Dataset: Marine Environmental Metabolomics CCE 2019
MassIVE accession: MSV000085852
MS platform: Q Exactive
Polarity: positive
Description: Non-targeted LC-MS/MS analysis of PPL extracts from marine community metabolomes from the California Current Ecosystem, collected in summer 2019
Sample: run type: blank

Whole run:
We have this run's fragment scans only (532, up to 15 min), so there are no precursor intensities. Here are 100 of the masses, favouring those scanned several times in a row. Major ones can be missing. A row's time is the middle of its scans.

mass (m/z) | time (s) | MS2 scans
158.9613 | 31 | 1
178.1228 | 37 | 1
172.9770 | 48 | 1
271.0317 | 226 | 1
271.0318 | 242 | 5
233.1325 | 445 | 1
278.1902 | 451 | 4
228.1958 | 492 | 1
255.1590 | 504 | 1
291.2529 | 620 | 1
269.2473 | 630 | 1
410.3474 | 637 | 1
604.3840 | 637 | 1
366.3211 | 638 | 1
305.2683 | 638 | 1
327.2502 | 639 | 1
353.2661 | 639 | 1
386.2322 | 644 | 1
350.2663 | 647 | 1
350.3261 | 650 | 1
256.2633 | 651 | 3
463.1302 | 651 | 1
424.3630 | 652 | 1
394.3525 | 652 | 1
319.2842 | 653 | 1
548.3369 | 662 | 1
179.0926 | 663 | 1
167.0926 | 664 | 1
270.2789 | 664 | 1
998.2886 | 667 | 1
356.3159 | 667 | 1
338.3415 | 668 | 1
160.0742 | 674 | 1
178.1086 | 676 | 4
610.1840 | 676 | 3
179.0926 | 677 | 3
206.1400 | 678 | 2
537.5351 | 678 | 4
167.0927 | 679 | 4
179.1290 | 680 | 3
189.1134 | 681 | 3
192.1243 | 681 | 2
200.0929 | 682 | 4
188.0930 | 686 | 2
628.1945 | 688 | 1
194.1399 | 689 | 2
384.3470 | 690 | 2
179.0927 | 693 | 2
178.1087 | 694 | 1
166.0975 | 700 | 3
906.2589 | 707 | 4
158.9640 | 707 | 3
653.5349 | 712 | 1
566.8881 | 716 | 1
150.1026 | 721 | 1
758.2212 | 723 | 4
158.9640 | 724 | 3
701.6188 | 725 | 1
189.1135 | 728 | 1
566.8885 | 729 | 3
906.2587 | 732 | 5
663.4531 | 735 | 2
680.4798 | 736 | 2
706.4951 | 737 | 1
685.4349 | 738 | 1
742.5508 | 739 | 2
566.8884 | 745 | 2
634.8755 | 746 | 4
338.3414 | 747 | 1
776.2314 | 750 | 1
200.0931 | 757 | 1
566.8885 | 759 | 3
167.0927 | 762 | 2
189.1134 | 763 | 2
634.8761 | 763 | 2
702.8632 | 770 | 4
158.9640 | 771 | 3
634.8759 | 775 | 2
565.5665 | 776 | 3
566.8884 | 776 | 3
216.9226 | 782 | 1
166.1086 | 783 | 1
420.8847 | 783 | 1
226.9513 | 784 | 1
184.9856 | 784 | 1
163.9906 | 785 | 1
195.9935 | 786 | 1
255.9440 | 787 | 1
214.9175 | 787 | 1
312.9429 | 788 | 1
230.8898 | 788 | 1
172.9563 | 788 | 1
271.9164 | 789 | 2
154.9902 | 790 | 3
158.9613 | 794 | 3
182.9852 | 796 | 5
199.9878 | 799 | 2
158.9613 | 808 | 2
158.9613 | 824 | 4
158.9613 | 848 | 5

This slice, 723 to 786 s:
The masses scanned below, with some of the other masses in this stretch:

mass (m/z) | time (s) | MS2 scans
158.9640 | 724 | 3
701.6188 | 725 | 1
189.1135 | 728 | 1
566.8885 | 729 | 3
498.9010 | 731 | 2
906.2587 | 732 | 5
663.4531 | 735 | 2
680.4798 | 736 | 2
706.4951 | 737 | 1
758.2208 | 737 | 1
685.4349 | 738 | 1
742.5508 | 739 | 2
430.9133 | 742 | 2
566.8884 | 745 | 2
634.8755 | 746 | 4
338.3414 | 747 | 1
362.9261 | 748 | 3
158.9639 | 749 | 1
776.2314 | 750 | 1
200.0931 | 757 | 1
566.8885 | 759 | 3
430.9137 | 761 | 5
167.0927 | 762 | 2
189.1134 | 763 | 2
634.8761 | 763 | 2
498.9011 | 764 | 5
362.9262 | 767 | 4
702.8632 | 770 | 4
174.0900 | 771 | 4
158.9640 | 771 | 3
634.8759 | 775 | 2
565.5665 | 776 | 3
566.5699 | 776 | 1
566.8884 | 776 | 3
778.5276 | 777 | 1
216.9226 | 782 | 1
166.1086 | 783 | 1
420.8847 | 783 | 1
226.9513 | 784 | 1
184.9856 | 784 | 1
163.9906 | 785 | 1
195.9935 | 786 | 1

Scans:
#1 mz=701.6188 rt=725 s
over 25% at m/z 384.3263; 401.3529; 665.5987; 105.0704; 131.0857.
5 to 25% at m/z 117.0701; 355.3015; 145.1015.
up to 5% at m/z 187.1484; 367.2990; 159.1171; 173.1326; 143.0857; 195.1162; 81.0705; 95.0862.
[M+H]+ of C44H80N2O4; a weak lead is CCCCCCC(O)CCCCCCCCCCC(=O)NCc1cccc(CNC(=O)CCCCCCCCCCC(O)CCCCCC)c1 or something close to it. Class: Fatty Acyls.
Assigned peaks: m/z 665.5987 C44H77N2O2+ (2 H2O lost) | m/z 401.3529 C26H45N2O+ | m/z 384.3263 C26H42NO+ | m/z 355.3015 C25H39O+ | m/z 187.1484 C14H19+ | m/z 145.1015 C11H13+ | m/z 131.0857 C10H11+ | m/z 117.0701 C9H9+ | m/z 105.0704 C8H9+

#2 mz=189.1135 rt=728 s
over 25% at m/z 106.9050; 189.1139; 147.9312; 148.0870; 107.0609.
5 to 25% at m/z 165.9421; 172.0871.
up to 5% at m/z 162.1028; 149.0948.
Composition C10H13N4+; not identified further. Some main peaks are unassigned, so the spectrum may be mixed.

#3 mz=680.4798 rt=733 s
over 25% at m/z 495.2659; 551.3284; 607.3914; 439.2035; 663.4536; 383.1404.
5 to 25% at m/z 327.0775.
Likely Tris(2,4-di-tert-butylphenyl)phosphate, CC(C)(C)c1ccc(OP(=O)(Oc2ccc(C(C)(C)C)cc2C(C)(C)C)Oc2ccc(C(C)(C)C)cc2C(C)(C)C)c(C(C)(C)C)c1 (C42H63O4P, [M+NH4]+). Class: Organic phosphoric acids and derivatives.
Chance of each structure for C42H63O4P [M+NH4]+: Tris(2,4-di-tert-butylphenyl)phosphate, CC(C)(C)c1ccc(OP(=O)(Oc2ccc(C(C)(C)C)cc2C(C)(C)C)Oc2ccc(C(C)(C)C)cc2C(C)(C)C)c(C(C)(C)C)c1 0.84 | other 0.16
Assigned peaks: m/z 663.4536 C42H64O4P+ (NH3 lost) | m/z 607.3914 C38H56O4P+ (C4H11N lost) | m/z 551.3284 C34H48O4P+ (C8H19N lost) | m/z 495.2659 C30H40O4P+ (C12H27N lost) | m/z 439.2035 C26H32O4P+

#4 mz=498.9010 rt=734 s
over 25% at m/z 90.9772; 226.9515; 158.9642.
Likely salt cluster ion.

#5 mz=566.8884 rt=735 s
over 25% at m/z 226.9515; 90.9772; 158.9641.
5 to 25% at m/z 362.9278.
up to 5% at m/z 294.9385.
Likely salt cluster ion.

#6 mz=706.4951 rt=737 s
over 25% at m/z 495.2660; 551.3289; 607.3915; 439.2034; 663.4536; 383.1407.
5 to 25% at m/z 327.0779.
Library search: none. Candidate ion formulas, none certain: C46H64N3O3+ 0.16.

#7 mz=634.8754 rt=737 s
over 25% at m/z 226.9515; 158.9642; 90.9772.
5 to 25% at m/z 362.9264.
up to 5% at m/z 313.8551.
Likely salt cluster ion.

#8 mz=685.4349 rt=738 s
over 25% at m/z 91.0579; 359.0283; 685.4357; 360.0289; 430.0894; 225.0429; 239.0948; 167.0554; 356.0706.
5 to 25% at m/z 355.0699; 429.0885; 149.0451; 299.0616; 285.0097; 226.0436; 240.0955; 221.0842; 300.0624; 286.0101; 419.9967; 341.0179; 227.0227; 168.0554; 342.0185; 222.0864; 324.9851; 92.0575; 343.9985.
Appears at about the same time as scan 3, and the two masses fit one molecule, C42H63O4P, as [M+NH4]+ there and [M+Na]+ here. So this ion is probably C42H63NaO4P+.

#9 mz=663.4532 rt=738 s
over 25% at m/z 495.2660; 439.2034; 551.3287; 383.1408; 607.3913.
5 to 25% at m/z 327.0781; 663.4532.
Appears at about the same time as scan 3, and together they fit one molecule, C42H63O4P, as [M+NH4]+ there and [M+H]+ here. Tris(2,4-di-tert-butylphenyl)phosphate, C42H63O4P, [M+H]+, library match (level 2). SMILES CC(C)(C)c1ccc(OP(=O)(Oc2ccc(C(C)(C)C)cc2C(C)(C)C)Oc2ccc(C(C)(C)C)cc2C(C)(C)C)c(C(C)(C)C)c1. Compound class: Organic phosphoric acids and derivatives.
Assigned peaks: m/z 663.4532 precursor | m/z 607.3913 C38H56O4P+ (C4H8 lost) | m/z 551.3287 C34H48O4P+ (C8H16 lost) | m/z 495.2660 C30H40O4P+ (C12H24 lost) | m/z 439.2034 C26H32O4P+ | m/z 383.1408 C22H24O4P+

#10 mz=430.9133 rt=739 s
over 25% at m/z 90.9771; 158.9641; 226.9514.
Likely salt cluster ion.

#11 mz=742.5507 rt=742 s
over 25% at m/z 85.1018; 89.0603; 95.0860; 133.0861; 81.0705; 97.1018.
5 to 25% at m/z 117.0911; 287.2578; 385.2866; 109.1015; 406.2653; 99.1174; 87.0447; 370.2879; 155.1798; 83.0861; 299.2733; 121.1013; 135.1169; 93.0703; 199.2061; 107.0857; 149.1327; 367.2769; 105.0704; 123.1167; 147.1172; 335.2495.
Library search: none. No formula scored well. Low-mass fragments fit 155.1798 C11H23+, 149.1327 C11H17+, 147.1172 C11H15+, 135.1169 C10H15+, 123.1167 C9H15+, 121.1013 C9H13+, 109.1015 C8H13+, 107.0857 C8H11+, 105.0704 C8H9+, 99.1174 C7H15+, 97.1018 C7H13+, 95.0860 C7H11+, 93.0703 C7H9+, 89.0603 C4H9O2+, 87.0447 C4H7O2+, 85.1018 C6H13+, 83.0861 C6H11+, 81.0705 C6H9+. Commonly read as 89.0603 (polyethylene glycol unit), though other structures fit.

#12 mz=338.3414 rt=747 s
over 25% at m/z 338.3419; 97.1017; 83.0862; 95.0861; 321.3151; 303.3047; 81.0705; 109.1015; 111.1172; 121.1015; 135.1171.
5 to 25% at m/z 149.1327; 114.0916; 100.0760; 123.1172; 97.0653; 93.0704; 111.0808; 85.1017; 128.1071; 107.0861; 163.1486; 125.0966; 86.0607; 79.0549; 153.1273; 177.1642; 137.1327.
Ion C22H44NO+, likely [M+H]+ of C22H43NO; structure open. Class: Fatty Acyls.
Assigned peaks: m/z 338.3419 precursor | m/z 321.3151 C22H41O+ (NH3 lost) | m/z 303.3047 C22H39+ (H2O + NH3 lost) | m/z 177.1642 C13H21+ | m/z 163.1486 C12H19+ | m/z 153.1273 C10H17O+ (C12H27N lost) | m/z 149.1327 C11H17+ | m/z 137.1327 C10H17+ | m/z 135.1171 C10H15+ | m/z 128.1071 C7H14NO+ | m/z 125.0966 C8H13O+ | m/z 123.1172 C9H15+ | m/z 121.1015 C9H13+ | m/z 114.0916 C6H12NO+ | m/z 111.1172 C8H15+ | m/z 111.0808 C7H11O+ | m/z 109.1015 C8H13+ | m/z 107.0861 C8H11+ | m/z 100.0760 C5H10NO+ | m/z 97.1017 C7H13+ | m/z 97.0653 C6H9O+ | m/z 95.0861 C7H11+ | m/z 93.0704 C7H9+ | m/z 86.0607 C4H8NO+ | m/z 85.1017 C6H13+ | m/z 83.0862 C6H11+ | m/z 81.0705 C6H9+ | m/z 79.0549 C6H7+

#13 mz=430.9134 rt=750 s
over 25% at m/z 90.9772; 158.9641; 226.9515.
Likely salt cluster ion.

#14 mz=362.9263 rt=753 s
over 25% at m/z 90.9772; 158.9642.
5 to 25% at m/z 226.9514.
Likely salt cluster ion.

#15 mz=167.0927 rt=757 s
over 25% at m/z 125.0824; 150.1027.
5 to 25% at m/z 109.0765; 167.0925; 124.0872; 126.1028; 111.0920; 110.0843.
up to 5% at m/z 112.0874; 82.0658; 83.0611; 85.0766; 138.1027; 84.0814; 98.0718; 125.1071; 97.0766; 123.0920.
Ion C7H11N4O+, likely [M+H]+ of C7H10N4O; structure open. Class: Organonitrogen compounds.
Chance of each structure for C7H10N4O [M+H]+: CC(=O)Nc1nc(C)nc(C)n1 (in silico) 0.09 | CC(=O)Nc1nnc(C)c(C)n1 (in silico) 0.05 | N-(4-amino-2-methylpyrimidin-5-yl)acetamide, CC(=O)Nc1cnc(C)nc1N 0.04 | other 0.82
Assigned peaks: m/z 167.0925 precursor | m/z 125.0824 C5H9N4+ (C2H2O lost) | m/z 124.0872 C6H10N3+ (HNCO lost) | m/z 112.0874 C5H10N3+ (C2HNO lost) | m/z 111.0920 C6H11N2+ (CN2O lost) | m/z 109.0765 C6H9N2+ (CH2N2O lost) | m/z 85.0766 C4H9N2+ (C3H2N2O lost) | m/z 84.0814 C5H10N+ (C2HN3O lost) | m/z 83.0611 C4H7N2+ (C3H4N2O lost) | m/z 82.0658 C5H8N+ (C2H3N3O lost)

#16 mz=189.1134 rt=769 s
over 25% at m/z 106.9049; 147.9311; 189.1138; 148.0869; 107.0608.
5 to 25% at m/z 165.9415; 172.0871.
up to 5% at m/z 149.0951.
Composition C10H13N4+; not identified further. Some main peaks are unassigned, so the spectrum may be mixed.

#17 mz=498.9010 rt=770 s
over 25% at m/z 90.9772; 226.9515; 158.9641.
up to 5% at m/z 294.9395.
Likely salt cluster ion.

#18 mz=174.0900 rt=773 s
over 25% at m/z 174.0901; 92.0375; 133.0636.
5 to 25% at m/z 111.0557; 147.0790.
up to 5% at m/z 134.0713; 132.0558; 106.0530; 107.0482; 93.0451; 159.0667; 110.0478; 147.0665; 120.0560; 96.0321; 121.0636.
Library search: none. No formula scored well. Neutral losses: HCN to 147.0790. Low-mass fragments fit 134.0713 C7H8N3+, 132.0558 C7H6N3+.

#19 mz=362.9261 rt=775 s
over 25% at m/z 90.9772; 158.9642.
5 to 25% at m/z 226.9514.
Likely salt cluster ion.

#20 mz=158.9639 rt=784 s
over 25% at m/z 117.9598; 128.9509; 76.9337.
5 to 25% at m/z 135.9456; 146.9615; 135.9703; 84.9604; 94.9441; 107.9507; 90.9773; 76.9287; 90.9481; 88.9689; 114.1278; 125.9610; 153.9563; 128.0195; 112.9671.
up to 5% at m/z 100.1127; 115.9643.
Likely salt cluster ion.

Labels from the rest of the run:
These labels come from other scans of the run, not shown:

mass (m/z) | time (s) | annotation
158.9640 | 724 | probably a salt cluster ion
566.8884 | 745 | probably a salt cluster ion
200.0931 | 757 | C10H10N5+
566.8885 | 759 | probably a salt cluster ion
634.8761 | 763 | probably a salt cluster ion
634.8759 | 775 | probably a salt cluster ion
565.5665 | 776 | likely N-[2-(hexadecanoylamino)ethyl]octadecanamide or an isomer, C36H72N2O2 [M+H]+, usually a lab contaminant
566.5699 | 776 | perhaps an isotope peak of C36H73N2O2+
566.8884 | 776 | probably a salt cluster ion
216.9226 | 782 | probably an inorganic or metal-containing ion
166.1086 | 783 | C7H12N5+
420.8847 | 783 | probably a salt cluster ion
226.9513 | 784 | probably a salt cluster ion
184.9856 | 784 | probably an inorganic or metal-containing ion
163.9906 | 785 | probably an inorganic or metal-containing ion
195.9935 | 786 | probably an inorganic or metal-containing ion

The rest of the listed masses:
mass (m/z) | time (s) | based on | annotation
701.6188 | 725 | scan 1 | tentatively CCCCCCC(O)CCCCCCCCCCC(=O)NCc1cccc(CNC(=O)CCCCCCCCCCC(O)CCCCCC)c1 or an isomer, C44H80N2O4 [M+H]+, usually a lab contaminant
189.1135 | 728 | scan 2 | probably C10H13N4+ (the spectrum may be mixed)
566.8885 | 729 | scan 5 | probably a salt cluster ion
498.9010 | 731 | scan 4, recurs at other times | probably a salt cluster ion (perhaps background, or a peak's tail)
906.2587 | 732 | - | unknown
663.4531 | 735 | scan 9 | putatively Tris(2,4-di-tert-butylphenyl)phosphate, C42H63O4P [M+H]+, usually a lab contaminant
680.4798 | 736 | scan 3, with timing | probably [M+NH4]+ of the molecule that gives 663.4531 (putatively Tris(2,4-di-tert-butylphenyl)phosphate), usually a lab contaminant
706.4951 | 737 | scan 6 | unknown
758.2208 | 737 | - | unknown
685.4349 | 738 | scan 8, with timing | probably [M+Na]+ of the molecule that gives 663.4531 (putatively Tris(2,4-di-tert-butylphenyl)phosphate), usually a lab contaminant
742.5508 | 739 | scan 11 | unknown
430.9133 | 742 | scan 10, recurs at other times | probably a salt cluster ion (perhaps background, or a peak's tail)
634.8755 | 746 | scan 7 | probably a salt cluster ion
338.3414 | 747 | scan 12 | probably C22H43NO [M+H]+
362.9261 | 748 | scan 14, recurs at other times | probably a salt cluster ion (perhaps background, or a peak's tail)
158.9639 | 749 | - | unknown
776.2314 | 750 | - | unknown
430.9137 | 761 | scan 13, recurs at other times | probably a salt cluster ion (perhaps background, or a peak's tail)
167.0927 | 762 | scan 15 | probably C7H10N4O [M+H]+
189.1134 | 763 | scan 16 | probably C10H13N4+ (the spectrum may be mixed)
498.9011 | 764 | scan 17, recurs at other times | probably a salt cluster ion (perhaps background, or a peak's tail)
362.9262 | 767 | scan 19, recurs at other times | probably a salt cluster ion (perhaps background, or a peak's tail)
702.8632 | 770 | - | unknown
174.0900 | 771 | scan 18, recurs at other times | unknown (perhaps background, or a peak's tail)
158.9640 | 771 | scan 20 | probably a salt cluster ion
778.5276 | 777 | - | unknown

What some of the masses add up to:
- At 735 s, 3 masses probably come from one molecule, putatively Tris(2,4-di-tert-butylphenyl)phosphate (C42H63O4P), usually a lab contaminant: 663.4531 [M+H]+, 685.4349 [M+Na]+ and 680.4798 [M+NH4]+.